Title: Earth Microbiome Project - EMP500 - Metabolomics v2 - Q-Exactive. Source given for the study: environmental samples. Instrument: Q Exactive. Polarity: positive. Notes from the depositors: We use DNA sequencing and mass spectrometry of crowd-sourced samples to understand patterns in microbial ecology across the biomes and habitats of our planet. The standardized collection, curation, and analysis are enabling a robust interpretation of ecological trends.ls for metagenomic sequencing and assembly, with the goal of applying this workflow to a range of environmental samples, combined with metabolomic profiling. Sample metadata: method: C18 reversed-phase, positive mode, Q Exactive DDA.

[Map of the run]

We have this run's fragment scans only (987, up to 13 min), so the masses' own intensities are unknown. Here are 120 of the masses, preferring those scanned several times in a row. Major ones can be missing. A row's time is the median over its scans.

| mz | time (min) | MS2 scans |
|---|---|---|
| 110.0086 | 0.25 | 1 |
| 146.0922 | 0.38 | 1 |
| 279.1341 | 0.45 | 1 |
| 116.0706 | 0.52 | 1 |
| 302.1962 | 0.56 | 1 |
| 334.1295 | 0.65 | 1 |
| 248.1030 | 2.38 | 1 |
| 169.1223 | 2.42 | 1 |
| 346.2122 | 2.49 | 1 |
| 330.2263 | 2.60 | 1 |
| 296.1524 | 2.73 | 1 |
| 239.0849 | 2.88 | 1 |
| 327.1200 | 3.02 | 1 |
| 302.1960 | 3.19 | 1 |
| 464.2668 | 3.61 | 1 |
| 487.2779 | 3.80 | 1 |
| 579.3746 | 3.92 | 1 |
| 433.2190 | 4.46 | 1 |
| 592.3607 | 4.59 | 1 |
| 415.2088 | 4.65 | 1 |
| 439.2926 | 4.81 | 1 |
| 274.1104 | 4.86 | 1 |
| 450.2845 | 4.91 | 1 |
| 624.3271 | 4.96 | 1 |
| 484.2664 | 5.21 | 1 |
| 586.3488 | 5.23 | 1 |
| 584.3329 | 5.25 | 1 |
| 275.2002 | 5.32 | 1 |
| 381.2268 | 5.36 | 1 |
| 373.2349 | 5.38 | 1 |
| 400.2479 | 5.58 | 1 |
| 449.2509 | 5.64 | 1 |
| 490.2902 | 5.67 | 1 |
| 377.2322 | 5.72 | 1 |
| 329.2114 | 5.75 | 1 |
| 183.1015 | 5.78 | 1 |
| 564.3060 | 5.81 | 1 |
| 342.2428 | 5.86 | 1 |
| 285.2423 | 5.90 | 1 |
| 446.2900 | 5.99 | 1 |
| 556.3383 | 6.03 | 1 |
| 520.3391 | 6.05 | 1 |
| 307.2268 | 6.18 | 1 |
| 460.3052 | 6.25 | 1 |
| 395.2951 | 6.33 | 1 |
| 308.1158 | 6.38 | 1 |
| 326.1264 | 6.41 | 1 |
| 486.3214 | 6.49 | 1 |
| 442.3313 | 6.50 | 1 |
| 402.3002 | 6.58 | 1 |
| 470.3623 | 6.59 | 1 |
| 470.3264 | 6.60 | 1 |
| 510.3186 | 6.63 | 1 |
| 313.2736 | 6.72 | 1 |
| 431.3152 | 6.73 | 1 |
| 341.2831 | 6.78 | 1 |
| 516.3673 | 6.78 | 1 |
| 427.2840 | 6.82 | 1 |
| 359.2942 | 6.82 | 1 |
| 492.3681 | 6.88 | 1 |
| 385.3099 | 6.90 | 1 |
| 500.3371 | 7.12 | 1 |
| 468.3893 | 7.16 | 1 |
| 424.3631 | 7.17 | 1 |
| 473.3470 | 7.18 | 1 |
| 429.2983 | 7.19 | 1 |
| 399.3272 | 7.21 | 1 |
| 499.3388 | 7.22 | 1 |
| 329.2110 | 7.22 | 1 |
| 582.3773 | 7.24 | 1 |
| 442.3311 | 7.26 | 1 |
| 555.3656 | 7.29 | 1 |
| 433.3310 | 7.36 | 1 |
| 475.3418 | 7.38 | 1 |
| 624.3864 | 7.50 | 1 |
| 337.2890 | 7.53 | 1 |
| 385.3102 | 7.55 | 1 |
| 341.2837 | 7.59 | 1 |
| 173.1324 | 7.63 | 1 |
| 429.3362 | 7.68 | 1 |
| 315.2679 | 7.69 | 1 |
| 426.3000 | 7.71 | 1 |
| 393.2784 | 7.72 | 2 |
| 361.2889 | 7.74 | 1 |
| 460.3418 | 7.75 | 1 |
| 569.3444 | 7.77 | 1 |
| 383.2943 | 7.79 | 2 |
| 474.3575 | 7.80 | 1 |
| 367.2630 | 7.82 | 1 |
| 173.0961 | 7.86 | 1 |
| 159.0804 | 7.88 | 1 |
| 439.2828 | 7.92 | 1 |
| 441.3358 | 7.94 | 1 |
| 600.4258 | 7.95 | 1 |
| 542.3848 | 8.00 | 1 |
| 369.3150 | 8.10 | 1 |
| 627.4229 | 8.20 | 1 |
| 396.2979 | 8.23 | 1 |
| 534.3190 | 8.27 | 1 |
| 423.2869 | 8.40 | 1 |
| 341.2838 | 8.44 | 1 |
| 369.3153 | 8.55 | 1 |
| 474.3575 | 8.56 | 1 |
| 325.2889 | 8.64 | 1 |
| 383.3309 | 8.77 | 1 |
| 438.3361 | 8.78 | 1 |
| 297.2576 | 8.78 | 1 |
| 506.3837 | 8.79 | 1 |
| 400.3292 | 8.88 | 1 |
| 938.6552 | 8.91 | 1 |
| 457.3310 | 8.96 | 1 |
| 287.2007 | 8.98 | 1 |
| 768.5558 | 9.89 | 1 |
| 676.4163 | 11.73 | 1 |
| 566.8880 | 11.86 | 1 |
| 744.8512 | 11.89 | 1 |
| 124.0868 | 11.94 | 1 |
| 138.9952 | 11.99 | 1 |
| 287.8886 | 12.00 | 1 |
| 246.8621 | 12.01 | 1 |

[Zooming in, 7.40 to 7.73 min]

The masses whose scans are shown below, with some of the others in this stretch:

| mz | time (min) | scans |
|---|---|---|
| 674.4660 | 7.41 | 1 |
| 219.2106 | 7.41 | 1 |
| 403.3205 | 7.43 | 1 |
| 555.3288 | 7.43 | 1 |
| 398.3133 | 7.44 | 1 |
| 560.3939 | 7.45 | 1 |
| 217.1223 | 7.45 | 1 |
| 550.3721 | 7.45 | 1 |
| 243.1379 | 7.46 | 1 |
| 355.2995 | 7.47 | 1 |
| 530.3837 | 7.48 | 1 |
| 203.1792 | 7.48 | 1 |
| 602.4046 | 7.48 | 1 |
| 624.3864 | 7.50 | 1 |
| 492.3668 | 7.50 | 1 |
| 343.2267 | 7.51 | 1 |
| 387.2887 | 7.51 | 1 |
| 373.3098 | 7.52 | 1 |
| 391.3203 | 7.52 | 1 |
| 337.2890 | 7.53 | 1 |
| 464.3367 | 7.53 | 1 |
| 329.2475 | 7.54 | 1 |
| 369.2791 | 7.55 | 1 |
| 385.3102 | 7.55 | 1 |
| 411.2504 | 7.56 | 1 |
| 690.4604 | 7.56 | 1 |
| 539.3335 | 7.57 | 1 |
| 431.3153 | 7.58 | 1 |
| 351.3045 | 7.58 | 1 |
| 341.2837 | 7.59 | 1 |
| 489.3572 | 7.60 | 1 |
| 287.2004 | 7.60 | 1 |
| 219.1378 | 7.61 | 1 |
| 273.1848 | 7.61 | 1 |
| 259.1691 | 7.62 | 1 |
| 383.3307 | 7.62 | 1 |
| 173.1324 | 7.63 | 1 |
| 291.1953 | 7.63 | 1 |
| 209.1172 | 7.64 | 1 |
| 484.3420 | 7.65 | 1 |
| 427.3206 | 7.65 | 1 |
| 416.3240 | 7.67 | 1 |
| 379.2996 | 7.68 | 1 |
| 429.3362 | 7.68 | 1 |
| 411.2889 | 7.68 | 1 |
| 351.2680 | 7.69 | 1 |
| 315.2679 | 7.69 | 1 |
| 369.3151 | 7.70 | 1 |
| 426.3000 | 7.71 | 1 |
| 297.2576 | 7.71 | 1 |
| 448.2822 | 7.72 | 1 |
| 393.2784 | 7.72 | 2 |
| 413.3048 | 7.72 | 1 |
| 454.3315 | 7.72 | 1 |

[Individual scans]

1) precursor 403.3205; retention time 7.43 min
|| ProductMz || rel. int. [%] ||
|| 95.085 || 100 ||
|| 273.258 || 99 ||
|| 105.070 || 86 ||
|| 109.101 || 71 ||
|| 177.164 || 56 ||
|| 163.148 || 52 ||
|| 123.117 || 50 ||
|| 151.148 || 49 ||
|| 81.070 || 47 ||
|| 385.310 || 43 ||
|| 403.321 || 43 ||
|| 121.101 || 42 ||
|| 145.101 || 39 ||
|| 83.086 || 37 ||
Composition C26H43O3+; not identified further. (p = 1.00).
Peak assignments:
m/z 81.070 C6H9+
m/z 83.086 C6H11+
m/z 95.085 C7H11+
m/z 105.070 C8H9+
m/z 109.101 C8H13+
m/z 145.101 C11H13+
m/z 151.148 C11H19+
m/z 163.148 C12H19+
m/z 177.164 C13H21+
m/z 273.258 C20H33+
m/z 385.310 C26H41O2+ (loss of H2O)
m/z 403.321 C26H43O3+ precursor

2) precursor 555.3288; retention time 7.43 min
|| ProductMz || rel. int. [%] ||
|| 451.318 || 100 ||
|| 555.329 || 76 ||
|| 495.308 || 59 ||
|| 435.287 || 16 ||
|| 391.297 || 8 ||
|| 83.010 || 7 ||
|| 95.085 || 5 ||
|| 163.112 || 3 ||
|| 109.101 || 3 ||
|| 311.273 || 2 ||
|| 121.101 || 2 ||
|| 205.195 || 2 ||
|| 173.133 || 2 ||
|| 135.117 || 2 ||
Likely formula C31H48O7 ([M+Na]+, ion C31H48NaO7+). (p = 0.99). Likely class: Steroids and steroid derivatives.
Peak assignments:
m/z 83.010 C2H4NaO2+
m/z 95.085 C7H11+
m/z 391.297 C26H40NaO+
m/z 435.287 C27H40NaO3+
m/z 451.318 C28H44NaO3+
m/z 495.308 C29H44NaO5+ (loss of C2H4O2)
m/z 555.329 C31H48NaO7+ precursor

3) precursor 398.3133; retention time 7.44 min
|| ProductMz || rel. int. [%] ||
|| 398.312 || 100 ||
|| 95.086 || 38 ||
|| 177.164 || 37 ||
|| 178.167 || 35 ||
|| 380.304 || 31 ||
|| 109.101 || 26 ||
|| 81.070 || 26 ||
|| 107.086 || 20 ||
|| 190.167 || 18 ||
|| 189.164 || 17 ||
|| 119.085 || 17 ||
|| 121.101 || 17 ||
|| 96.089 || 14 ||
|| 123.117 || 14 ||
Best ion formula, uncertain: C27H41O2+. The selected precursor is its M+1 isotope peak. (p = 0.86)

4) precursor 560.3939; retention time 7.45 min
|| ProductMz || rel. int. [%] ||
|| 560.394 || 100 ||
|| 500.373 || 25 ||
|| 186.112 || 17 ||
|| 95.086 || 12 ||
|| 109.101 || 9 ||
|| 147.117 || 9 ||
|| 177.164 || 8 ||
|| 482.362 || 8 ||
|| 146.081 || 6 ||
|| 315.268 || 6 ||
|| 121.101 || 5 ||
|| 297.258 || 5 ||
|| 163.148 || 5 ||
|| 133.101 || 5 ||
Likely formula C33H53NO6 ([M+H]+, ion C33H54NO6+). (p = 0.82).
Peak assignments:
m/z 95.086 C7H11+
m/z 109.101 C8H13+
m/z 146.081 C6H12NO3+
m/z 147.117 C11H15+
m/z 163.148 C12H19+
m/z 177.164 C13H21+
m/z 186.112 C9H16NO3+
m/z 297.258 C22H33+
m/z 315.268 C22H35O+
m/z 482.362 C31H48NO3+ (loss of C2H6O3)
m/z 500.373 C31H50NO4+ (loss of C2H4O2)
m/z 560.394 C33H54NO6+ precursor

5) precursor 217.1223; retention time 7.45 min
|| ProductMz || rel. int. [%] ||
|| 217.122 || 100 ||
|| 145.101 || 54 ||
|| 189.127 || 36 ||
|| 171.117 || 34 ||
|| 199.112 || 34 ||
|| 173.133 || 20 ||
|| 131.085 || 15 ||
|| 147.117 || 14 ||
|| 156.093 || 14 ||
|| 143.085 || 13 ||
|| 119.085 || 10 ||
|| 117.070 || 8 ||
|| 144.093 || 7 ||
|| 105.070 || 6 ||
Composition C14H17O2+; not identified further. (p = 1.00).
Peak assignments:
m/z 105.070 C8H9+
m/z 117.070 C9H9+
m/z 119.085 C9H11+ (loss of C5H6O2)
m/z 131.085 C10H11+ (loss of C4H6O2)
m/z 143.085 C11H11+ (loss of C3H6O2)
m/z 144.093 C11H12+•
m/z 145.101 C11H13+ (loss of C3H4O2)
m/z 147.117 C11H15+ (loss of C3H2O2)
m/z 156.093 C12H12+•
m/z 171.117 C13H15+ (loss of CH2O2)
m/z 173.133 C13H17+ (loss of CO2)
m/z 189.127 C13H17O+ (loss of CO)
m/z 199.112 C14H15O+ (loss of H2O)
m/z 217.122 C14H17O2+ precursor

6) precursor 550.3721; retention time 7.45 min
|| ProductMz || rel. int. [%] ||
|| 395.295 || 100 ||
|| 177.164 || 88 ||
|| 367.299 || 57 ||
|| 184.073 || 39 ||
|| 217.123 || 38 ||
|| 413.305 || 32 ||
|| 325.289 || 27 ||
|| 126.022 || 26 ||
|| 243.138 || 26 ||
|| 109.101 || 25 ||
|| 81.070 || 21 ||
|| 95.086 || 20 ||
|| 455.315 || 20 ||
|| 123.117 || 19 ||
Comes out with scan 2, and the two masses fit one molecule, C31H48O7, as [M+Na]+ there and [M+NH4]+ here. Without that clue: Small ions: 109.101 C8H13+, 95.086 C7H11+, 81.070 C6H9+. Formula: undetermined. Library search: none.

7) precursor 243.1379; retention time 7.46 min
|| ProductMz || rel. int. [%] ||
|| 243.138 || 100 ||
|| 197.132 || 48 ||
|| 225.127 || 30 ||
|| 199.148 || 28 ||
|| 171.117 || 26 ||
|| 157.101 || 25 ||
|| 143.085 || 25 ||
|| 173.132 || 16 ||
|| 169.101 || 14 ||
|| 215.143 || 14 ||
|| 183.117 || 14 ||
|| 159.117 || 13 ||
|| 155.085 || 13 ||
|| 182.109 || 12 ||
Composition C16H19O2+; not identified further. (p = 1.00).
Peak assignments:
m/z 143.085 C11H11+
m/z 155.085 C12H11+ (loss of C4H8O2)
m/z 157.101 C12H13+ (loss of C4H6O2)
m/z 159.117 C12H15+ (loss of C4H4O2)
m/z 169.101 C13H13+ (loss of C3H6O2)
m/z 171.117 C13H15+ (loss of C3H4O2)
m/z 173.132 C13H17+ (loss of C3H2O2)
m/z 182.109 C14H14+•
m/z 183.117 C14H15+ (loss of C2H4O2)
m/z 197.132 C15H17+ (loss of CH2O2)
m/z 199.148 C15H19+ (loss of CO2)
m/z 215.143 C15H19O+ (loss of CO)
m/z 225.127 C16H17O+ (loss of H2O)
m/z 243.138 C16H19O2+ precursor

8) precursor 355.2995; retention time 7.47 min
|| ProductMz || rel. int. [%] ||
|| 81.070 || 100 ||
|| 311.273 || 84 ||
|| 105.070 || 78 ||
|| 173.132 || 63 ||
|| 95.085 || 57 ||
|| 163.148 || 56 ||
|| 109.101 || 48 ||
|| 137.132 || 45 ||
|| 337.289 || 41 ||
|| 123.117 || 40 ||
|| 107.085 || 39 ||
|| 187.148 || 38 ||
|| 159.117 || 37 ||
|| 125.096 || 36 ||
Composition C25H39O+; not identified further. (p = 1.00).
Peak assignments:
m/z 81.070 C6H9+
m/z 95.085 C7H11+
m/z 105.070 C8H9+
m/z 107.085 C8H11+
m/z 109.101 C8H13+
m/z 125.096 C8H13O+
m/z 137.132 C10H17+
m/z 159.117 C12H15+
m/z 163.148 C12H19+
m/z 173.132 C13H17+
m/z 187.148 C14H19+
m/z 311.273 C23H35+ (loss of C2H4O)
m/z 337.289 C25H37+ (loss of H2O)

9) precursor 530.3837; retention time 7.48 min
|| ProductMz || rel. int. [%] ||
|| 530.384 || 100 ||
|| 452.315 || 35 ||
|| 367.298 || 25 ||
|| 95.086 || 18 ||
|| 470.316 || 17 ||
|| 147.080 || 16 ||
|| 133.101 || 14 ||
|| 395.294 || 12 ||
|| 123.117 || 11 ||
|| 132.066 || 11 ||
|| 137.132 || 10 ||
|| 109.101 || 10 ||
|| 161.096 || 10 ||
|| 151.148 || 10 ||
Composition C32H52NO5+; not identified further. (p = 0.99).
Peak assignments:
m/z 95.086 C7H11+
m/z 109.101 C8H13+
m/z 132.066 C5H10NO3+
m/z 137.132 C10H17+
m/z 147.080 C10H11O+
m/z 151.148 C11H19+
m/z 161.096 C11H13O+
m/z 367.298 C26H39O+
m/z 395.294 C27H39O2+
m/z 452.315 C29H42NO3+
m/z 530.384 C32H52NO5+ precursor

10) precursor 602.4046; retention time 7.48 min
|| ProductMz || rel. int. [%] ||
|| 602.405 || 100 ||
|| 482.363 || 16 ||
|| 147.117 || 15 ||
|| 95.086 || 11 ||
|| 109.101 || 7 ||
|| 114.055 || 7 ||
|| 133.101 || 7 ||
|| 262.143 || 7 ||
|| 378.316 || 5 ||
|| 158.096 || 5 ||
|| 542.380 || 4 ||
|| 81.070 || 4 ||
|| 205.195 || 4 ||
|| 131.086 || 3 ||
Likely formula C35H55NO7 ([M+H]+, ion C35H56NO7+). (p = 0.88).
Peak assignments:
m/z 81.070 C6H9+
m/z 95.086 C7H11+
m/z 109.101 C8H13+
m/z 114.055 C5H8NO2+
m/z 131.086 C10H11+
m/z 147.117 C11H15+
m/z 158.096 C11H12N+
m/z 205.195 C15H25+
m/z 262.143 C15H20NO3+
m/z 378.316 C27H40N+
m/z 482.363 C31H48NO3+
m/z 602.405 C35H56NO7+ precursor

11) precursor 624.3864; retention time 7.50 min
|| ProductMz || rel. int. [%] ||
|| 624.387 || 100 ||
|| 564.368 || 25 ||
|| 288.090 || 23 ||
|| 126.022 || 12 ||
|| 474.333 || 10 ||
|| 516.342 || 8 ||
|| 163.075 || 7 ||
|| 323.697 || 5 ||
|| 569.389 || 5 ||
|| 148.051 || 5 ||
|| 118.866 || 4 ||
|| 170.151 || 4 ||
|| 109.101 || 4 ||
Appears at about the same time as scan 10, and together they fit one molecule, C35H55NO7, as [M+H]+ there and [M+Na]+ here. That would make the ion C35H55NNaO7+.
Peak assignments:
m/z 109.101 C8H13+
m/z 148.051 C9H8O2+•
m/z 163.075 C10H11O2+
m/z 474.333 C30H45NNaO2+
m/z 516.342 C29H49NaO6+•
m/z 564.368 C35H50NO5+
m/z 624.387 C35H55NNaO7+ precursor

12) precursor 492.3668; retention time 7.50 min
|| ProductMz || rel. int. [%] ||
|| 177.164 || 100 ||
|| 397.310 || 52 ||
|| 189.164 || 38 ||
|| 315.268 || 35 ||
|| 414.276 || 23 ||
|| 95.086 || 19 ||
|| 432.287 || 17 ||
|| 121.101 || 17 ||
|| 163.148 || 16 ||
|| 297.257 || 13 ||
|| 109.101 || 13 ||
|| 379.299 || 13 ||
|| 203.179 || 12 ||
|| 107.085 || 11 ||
Likely formula C29H46O5 ([M+NH4]+, ion C29H50NO5+). (p = 0.96).
Peak assignments:
m/z 95.086 C7H11+
m/z 107.085 C8H11+
m/z 109.101 C8H13+
m/z 163.148 C12H19+
m/z 177.164 C13H21+
m/z 189.164 C14H21+
m/z 203.179 C15H23+
m/z 297.257 C22H33+
m/z 315.268 C22H35O+
m/z 379.299 C27H39O+
m/z 397.310 C27H41O2+
m/z 414.276 C26H38O4+•
m/z 432.287 C26H40O5+•

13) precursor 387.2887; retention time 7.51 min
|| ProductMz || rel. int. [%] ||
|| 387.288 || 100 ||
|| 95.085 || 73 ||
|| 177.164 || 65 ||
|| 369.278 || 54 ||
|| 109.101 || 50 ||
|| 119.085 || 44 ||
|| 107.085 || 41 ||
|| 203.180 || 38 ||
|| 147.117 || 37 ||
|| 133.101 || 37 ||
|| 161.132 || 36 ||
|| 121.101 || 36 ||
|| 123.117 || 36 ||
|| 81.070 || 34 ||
Level 3: related to the [M+H-2H2O]+ ion of Obeticholic acid, CCC1C(O)C2C3CCC(C(C)CCC(=O)O)C3(C)CCC2C2(C)CCC(O)CC12, with +O -CH2 (+1.9793 Da). That gives C25H39O3+. The scaffold is a hypothesis.
Peak assignments:
m/z 81.070 C6H9+
m/z 95.085 C7H11+
m/z 107.085 C8H11+
m/z 109.101 C8H13+
m/z 119.085 C9H11+
m/z 147.117 C11H15+
m/z 161.132 C12H17+
m/z 177.164 C13H21+
m/z 203.180 C15H23+
m/z 387.288 C25H39O3+ precursor

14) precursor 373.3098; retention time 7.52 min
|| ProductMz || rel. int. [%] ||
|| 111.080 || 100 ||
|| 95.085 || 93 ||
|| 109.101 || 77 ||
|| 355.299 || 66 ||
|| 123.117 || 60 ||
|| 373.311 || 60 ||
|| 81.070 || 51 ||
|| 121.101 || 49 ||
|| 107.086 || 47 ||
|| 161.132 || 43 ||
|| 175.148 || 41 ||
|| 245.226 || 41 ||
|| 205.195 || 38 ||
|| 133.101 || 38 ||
Composition C25H41O2+; not identified further. (p = 1.00).
Peak assignments:
m/z 81.070 C6H9+
m/z 95.085 C7H11+
m/z 107.086 C8H11+
m/z 109.101 C8H13+
m/z 111.080 C7H11O+
m/z 161.132 C12H17+
m/z 175.148 C13H19+
m/z 205.195 C15H25+
m/z 245.226 C18H29+
m/z 355.299 C25H39O+ (loss of H2O)
m/z 373.311 C25H41O2+ precursor

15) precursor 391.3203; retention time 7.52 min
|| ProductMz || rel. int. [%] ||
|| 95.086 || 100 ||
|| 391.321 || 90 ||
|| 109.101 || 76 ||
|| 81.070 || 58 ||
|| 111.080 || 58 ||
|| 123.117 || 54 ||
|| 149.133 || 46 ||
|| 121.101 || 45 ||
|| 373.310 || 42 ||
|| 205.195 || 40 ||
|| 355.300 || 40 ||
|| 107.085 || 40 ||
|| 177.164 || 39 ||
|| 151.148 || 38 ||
Composition C25H43O3+; not identified further. (p = 0.99).
Peak assignments:
m/z 81.070 C6H9+
m/z 95.086 C7H11+
m/z 107.085 C8H11+
m/z 109.101 C8H13+
m/z 111.080 C7H11O+
m/z 149.133 C11H17+
m/z 151.148 C11H19+
m/z 177.164 C13H21+
m/z 205.195 C15H25+
m/z 355.300 C25H39O+ (loss of 2 H2O)
m/z 373.310 C25H41O2+ (loss of H2O)
m/z 391.321 C25H43O3+ precursor

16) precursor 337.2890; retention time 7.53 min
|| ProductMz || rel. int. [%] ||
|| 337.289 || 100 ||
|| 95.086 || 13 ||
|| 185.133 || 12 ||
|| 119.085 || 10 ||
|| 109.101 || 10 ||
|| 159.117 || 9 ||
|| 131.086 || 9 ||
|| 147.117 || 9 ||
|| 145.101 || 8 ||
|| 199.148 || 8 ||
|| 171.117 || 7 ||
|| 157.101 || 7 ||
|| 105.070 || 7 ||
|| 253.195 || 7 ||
Best ion formula, uncertain: C25H37+. (p = 0.53).
Peak assignments:
m/z 95.086 C7H11+
m/z 105.070 C8H9+
m/z 109.101 C8H13+
m/z 119.085 C9H11+
m/z 131.086 C10H11+
m/z 145.101 C11H13+
m/z 147.117 C11H15+
m/z 157.101 C12H13+
m/z 159.117 C12H15+
m/z 171.117 C13H15+
m/z 185.133 C14H17+
m/z 199.148 C15H19+
m/z 253.195 C19H25+ (loss of C6H12)
m/z 337.289 C25H37+ precursor

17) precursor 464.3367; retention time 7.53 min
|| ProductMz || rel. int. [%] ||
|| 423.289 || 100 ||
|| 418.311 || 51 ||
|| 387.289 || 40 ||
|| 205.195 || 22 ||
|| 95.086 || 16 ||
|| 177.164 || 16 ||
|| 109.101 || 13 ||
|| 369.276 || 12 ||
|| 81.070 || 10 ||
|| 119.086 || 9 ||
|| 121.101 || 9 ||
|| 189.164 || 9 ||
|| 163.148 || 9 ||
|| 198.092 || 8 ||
Likely formula C27H42O5 ([M+NH4]+, ion C27H46NO5+).

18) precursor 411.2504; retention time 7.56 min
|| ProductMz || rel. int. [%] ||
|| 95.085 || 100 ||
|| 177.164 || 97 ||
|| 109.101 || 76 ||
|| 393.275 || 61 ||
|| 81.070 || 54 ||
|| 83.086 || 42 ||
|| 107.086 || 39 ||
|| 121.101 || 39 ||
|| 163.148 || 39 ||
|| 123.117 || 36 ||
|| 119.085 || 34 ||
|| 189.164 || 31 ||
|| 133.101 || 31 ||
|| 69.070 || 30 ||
Best ion formula, uncertain: C24H36NaO4+. (p = 0.74).
Peak assignments:
m/z 69.070 C5H9+
m/z 81.070 C6H9+
m/z 83.086 C6H11+
m/z 95.085 C7H11+
m/z 107.086 C8H11+
m/z 109.101 C8H13+
m/z 119.085 C9H11+
m/z 163.148 C12H19+
m/z 177.164 C13H21+
m/z 189.164 C14H21+

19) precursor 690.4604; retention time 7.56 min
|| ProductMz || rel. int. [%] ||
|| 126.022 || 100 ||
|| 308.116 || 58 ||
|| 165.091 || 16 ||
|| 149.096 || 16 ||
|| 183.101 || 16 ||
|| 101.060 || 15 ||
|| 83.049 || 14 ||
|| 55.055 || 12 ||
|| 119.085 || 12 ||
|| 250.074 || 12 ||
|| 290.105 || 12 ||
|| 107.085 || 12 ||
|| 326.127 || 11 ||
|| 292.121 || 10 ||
Tentative formulas, best first: C36H68NO9S+ 0.80. If C36H68NO9S+: fragments: 326.127 C12H24NO7S+, 308.116 C12H22NO6S+, 292.121 C12H22NO5S+, 290.105 C12H20NO5S+, 250.074 C9H16NO5S+, 183.101 C10H15O3+, 165.091 C10H13O2+, 149.096 C10H13O+, 126.022 C2H8NO3S+, 119.085 C9H11+, 107.085 C8H11+, 101.060 C5H9O2+, 83.049 C5H7O+, 55.055 C4H7+. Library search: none.

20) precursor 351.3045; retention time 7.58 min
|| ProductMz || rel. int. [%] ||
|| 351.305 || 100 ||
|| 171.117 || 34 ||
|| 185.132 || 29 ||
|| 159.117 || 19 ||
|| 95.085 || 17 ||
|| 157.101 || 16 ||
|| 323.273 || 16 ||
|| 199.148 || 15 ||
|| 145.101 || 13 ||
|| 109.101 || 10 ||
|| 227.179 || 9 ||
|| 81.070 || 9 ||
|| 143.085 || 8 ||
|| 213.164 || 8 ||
Best ion formula, uncertain: C26H39+. (p = 0.83).
Peak assignments:
m/z 81.070 C6H9+
m/z 95.085 C7H11+
m/z 109.101 C8H13+
m/z 143.085 C11H11+
m/z 145.101 C11H13+
m/z 157.101 C12H13+
m/z 159.117 C12H15+
m/z 171.117 C13H15+
m/z 185.132 C14H17+
m/z 199.148 C15H19+
m/z 213.164 C16H21+
m/z 227.179 C17H23+
m/z 323.273 C24H35+ (loss of C2H4)
m/z 351.305 C26H39+ precursor

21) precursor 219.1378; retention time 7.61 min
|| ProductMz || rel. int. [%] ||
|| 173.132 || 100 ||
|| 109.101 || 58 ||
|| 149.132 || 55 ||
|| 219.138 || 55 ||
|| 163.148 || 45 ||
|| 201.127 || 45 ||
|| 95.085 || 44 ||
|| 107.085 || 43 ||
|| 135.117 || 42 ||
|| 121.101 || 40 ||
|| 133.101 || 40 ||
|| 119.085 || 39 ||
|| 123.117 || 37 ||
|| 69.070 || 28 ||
Composition C14H19O2+; not identified further. (p = 1.00).
Peak assignments:
m/z 69.070 C5H9+
m/z 95.085 C7H11+
m/z 107.085 C8H11+
m/z 109.101 C8H13+
m/z 119.085 C9H11+
m/z 149.132 C11H17+ (loss of C3H2O2)
m/z 163.148 C12H19+ (loss of C2O2)
m/z 173.132 C13H17+ (loss of CH2O2)
m/z 201.127 C14H17O+ (loss of H2O)
m/z 219.138 C14H19O2+ precursor

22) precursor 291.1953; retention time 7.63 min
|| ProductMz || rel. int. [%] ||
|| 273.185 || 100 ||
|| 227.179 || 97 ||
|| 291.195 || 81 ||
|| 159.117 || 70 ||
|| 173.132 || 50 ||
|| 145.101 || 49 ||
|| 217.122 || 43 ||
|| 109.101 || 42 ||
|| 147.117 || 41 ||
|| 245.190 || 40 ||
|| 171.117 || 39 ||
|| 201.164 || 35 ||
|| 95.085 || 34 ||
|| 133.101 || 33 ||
Level 3: related to the [M+H-H2O]+ ion of a known compound, CC1CCC2(C)C(CO)=CCCC2C1(C)CCC(=CC(=O)O)CO, with -C2H4 (-28.0313 Da). That gives C18H27O3+. The formula is firmer than the structure.
Peak assignments:
m/z 95.085 C7H11+
m/z 109.101 C8H13+
m/z 145.101 C11H13+
m/z 147.117 C11H15+
m/z 159.117 C12H15+
m/z 171.117 C13H15+
m/z 173.132 C13H17+
m/z 201.164 C15H21+ (loss of C3H6O3)
m/z 217.122 C14H17O2+ (loss of C4H10O)
m/z 227.179 C17H23+ (loss of CH2O2 + H2O)
m/z 245.190 C17H25O+ (loss of CH2O2)
m/z 273.185 C18H25O2+ (loss of H2O)
m/z 291.195 C18H27O3+ precursor

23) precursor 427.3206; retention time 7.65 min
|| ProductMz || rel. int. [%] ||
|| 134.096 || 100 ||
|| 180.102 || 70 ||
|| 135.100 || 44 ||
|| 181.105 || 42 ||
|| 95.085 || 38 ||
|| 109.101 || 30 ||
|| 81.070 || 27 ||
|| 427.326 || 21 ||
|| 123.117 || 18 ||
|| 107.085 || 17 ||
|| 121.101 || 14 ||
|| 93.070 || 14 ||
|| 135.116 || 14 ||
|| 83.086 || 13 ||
Composition C28H43O3+; not identified further. A better scan would help confirm this. (p = 0.98).
Possible structures for C28H42O3 [M+H]+ (probability):
10% 5,8-Epidioxyergosta-6,9(11),22-trien-3-ol, CC(C)C(C)C=CC(C)C1CCC2C34C=CC5(CC(O)CCC5(C)C3=CCC12C)OO4
90% something else
Peak assignments:
m/z 81.070 C6H9+
m/z 83.086 C6H11+
m/z 93.070 C7H9+
m/z 95.085 C7H11+
m/z 107.085 C8H11+
m/z 109.101 C8H13+

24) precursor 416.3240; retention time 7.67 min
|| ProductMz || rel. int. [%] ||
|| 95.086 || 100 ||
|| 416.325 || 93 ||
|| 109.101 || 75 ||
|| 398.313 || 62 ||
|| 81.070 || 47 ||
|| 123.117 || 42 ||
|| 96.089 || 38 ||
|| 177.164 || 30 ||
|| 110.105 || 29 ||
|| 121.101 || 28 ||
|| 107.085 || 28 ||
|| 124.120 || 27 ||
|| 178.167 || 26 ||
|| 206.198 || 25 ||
Composition C27H43O3+; not identified further. The selected precursor is its M+1 isotope peak. (p = 0.97)

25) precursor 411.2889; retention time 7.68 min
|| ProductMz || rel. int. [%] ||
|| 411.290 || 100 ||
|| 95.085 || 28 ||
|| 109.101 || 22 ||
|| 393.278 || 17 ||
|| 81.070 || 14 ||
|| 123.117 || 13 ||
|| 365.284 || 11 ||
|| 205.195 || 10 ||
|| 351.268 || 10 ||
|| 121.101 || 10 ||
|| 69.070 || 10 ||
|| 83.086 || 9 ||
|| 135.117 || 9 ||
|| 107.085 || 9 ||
Composition C27H39O3+; not identified further. (p = 1.00).
Peak assignments:
m/z 69.070 C5H9+
m/z 81.070 C6H9+
m/z 83.086 C6H11+
m/z 95.085 C7H11+
m/z 107.085 C8H11+
m/z 109.101 C8H13+
m/z 205.195 C15H25+
m/z 351.268 C25H35O+ (loss of C2H4O2)
m/z 365.284 C26H37O+ (loss of CH2O2)
m/z 393.278 C27H37O2+ (loss of H2O)
m/z 411.290 C27H39O3+ precursor

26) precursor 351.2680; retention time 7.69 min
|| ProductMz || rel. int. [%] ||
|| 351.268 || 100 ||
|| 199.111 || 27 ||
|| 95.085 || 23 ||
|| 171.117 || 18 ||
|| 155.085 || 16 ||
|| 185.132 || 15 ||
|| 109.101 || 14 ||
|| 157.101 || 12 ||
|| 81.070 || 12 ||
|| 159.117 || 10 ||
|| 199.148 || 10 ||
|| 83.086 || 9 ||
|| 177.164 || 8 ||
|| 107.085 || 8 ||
Composition C25H35O+; not identified further. (p = 0.97).
Peak assignments:
m/z 81.070 C6H9+
m/z 83.086 C6H11+
m/z 95.085 C7H11+
m/z 107.085 C8H11+
m/z 109.101 C8H13+
m/z 155.085 C12H11+
m/z 157.101 C12H13+
m/z 159.117 C12H15+
m/z 171.117 C13H15+
m/z 177.164 C13H21+
m/z 185.132 C14H17+
m/z 199.111 C14H15O+
m/z 199.148 C15H19+
m/z 351.268 C25H35O+ precursor

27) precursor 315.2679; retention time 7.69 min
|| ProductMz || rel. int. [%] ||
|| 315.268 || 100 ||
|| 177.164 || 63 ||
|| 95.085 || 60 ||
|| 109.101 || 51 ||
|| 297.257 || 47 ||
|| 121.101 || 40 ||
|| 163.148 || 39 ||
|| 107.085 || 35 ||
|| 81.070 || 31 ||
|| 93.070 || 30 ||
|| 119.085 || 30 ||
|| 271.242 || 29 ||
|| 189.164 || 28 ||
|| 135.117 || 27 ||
Composition C22H35O+; not identified further. (p = 1.00). Likely class: Steroids and steroid derivatives.
Peak assignments:
m/z 81.070 C6H9+
m/z 93.070 C7H9+
m/z 95.085 C7H11+
m/z 107.085 C8H11+
m/z 109.101 C8H13+
m/z 119.085 C9H11+
m/z 163.148 C12H19+
m/z 177.164 C13H21+
m/z 189.164 C14H21+
m/z 271.242 C20H31+ (loss of C2H4O)
m/z 297.257 C22H33+ (loss of H2O)
m/z 315.268 C22H35O+ precursor

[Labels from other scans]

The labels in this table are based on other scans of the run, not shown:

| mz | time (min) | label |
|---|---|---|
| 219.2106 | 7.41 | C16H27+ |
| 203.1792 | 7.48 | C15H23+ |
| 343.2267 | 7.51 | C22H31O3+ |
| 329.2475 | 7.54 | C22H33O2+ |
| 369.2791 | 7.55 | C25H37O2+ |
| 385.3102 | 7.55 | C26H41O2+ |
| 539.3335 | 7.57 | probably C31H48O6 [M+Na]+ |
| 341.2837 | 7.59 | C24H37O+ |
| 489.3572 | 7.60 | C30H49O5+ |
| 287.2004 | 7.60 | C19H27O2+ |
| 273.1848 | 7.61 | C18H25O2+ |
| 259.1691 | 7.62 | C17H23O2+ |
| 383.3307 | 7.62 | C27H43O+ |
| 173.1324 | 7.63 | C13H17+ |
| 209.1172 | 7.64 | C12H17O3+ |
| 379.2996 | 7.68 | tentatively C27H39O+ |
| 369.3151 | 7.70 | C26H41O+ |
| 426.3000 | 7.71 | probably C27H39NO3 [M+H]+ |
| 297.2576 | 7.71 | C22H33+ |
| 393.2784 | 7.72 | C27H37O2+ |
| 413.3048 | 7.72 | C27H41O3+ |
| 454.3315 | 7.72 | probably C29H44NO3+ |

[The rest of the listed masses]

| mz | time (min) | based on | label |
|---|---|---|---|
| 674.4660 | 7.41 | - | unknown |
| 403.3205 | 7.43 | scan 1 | C26H43O3+ |
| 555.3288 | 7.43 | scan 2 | probably C31H48O7 [M+Na]+ |
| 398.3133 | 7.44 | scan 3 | perhaps an isotope peak of C27H41O2+ |
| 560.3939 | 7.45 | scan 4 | probably C33H53NO6 [M+H]+ |
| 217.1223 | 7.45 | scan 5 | C14H17O2+ |
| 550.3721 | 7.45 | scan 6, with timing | probably [M+NH4]+ of the molecule that gives 555.3288 (C31H48O7) |
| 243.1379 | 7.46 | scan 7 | C16H19O2+ |
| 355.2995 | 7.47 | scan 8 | C25H39O+ |
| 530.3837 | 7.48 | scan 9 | C32H52NO5+ |
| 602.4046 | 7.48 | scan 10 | probably C35H55NO7 [M+H]+ |
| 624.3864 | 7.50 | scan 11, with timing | probably [M+Na]+ of the molecule that gives 602.4046 (C35H55NO7) |
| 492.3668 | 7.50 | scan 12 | probably C29H46O5 [M+NH4]+ |
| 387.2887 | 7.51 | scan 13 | C25H39O3+ |
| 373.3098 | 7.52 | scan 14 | C25H41O2+ |
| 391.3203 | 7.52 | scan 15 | C25H43O3+ |
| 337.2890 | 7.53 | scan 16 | tentatively C25H37+ |
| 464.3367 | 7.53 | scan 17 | probably C27H42O5 [M+NH4]+ |
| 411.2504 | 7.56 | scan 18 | tentatively C24H36NaO4+ |
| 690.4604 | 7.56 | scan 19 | unknown |
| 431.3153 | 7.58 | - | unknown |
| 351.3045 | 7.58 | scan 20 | tentatively C26H39+ |
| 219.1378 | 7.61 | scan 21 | C14H19O2+ |
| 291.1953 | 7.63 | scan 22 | C18H27O3+ |
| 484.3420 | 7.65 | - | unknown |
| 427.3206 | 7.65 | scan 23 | probably C28H43O3+ |
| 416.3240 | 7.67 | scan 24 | perhaps an isotope peak of C27H43O3+ |
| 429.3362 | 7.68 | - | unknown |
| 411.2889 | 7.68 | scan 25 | C27H39O3+ |
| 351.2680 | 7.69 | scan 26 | C25H35O+ |
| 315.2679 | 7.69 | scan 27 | C22H35O+ |
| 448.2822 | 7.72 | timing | probably [M+Na]+ of the molecule that gives 426.3000 (C27H39NO3) |

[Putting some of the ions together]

- At 7.43 min, 2 masses probably come from one molecule, C31H48O7: 555.3288 [M+Na]+ and 550.3721 [M+NH4]+.
- At 7.48 min, 2 masses probably come from one molecule, C35H55NO7: 602.4046 [M+H]+ and 624.3864 [M+Na]+.
- At 7.71 min, 2 masses probably come from one molecule, C27H39NO3: 426.3000 [M+H]+ and 448.2822 [M+Na]+.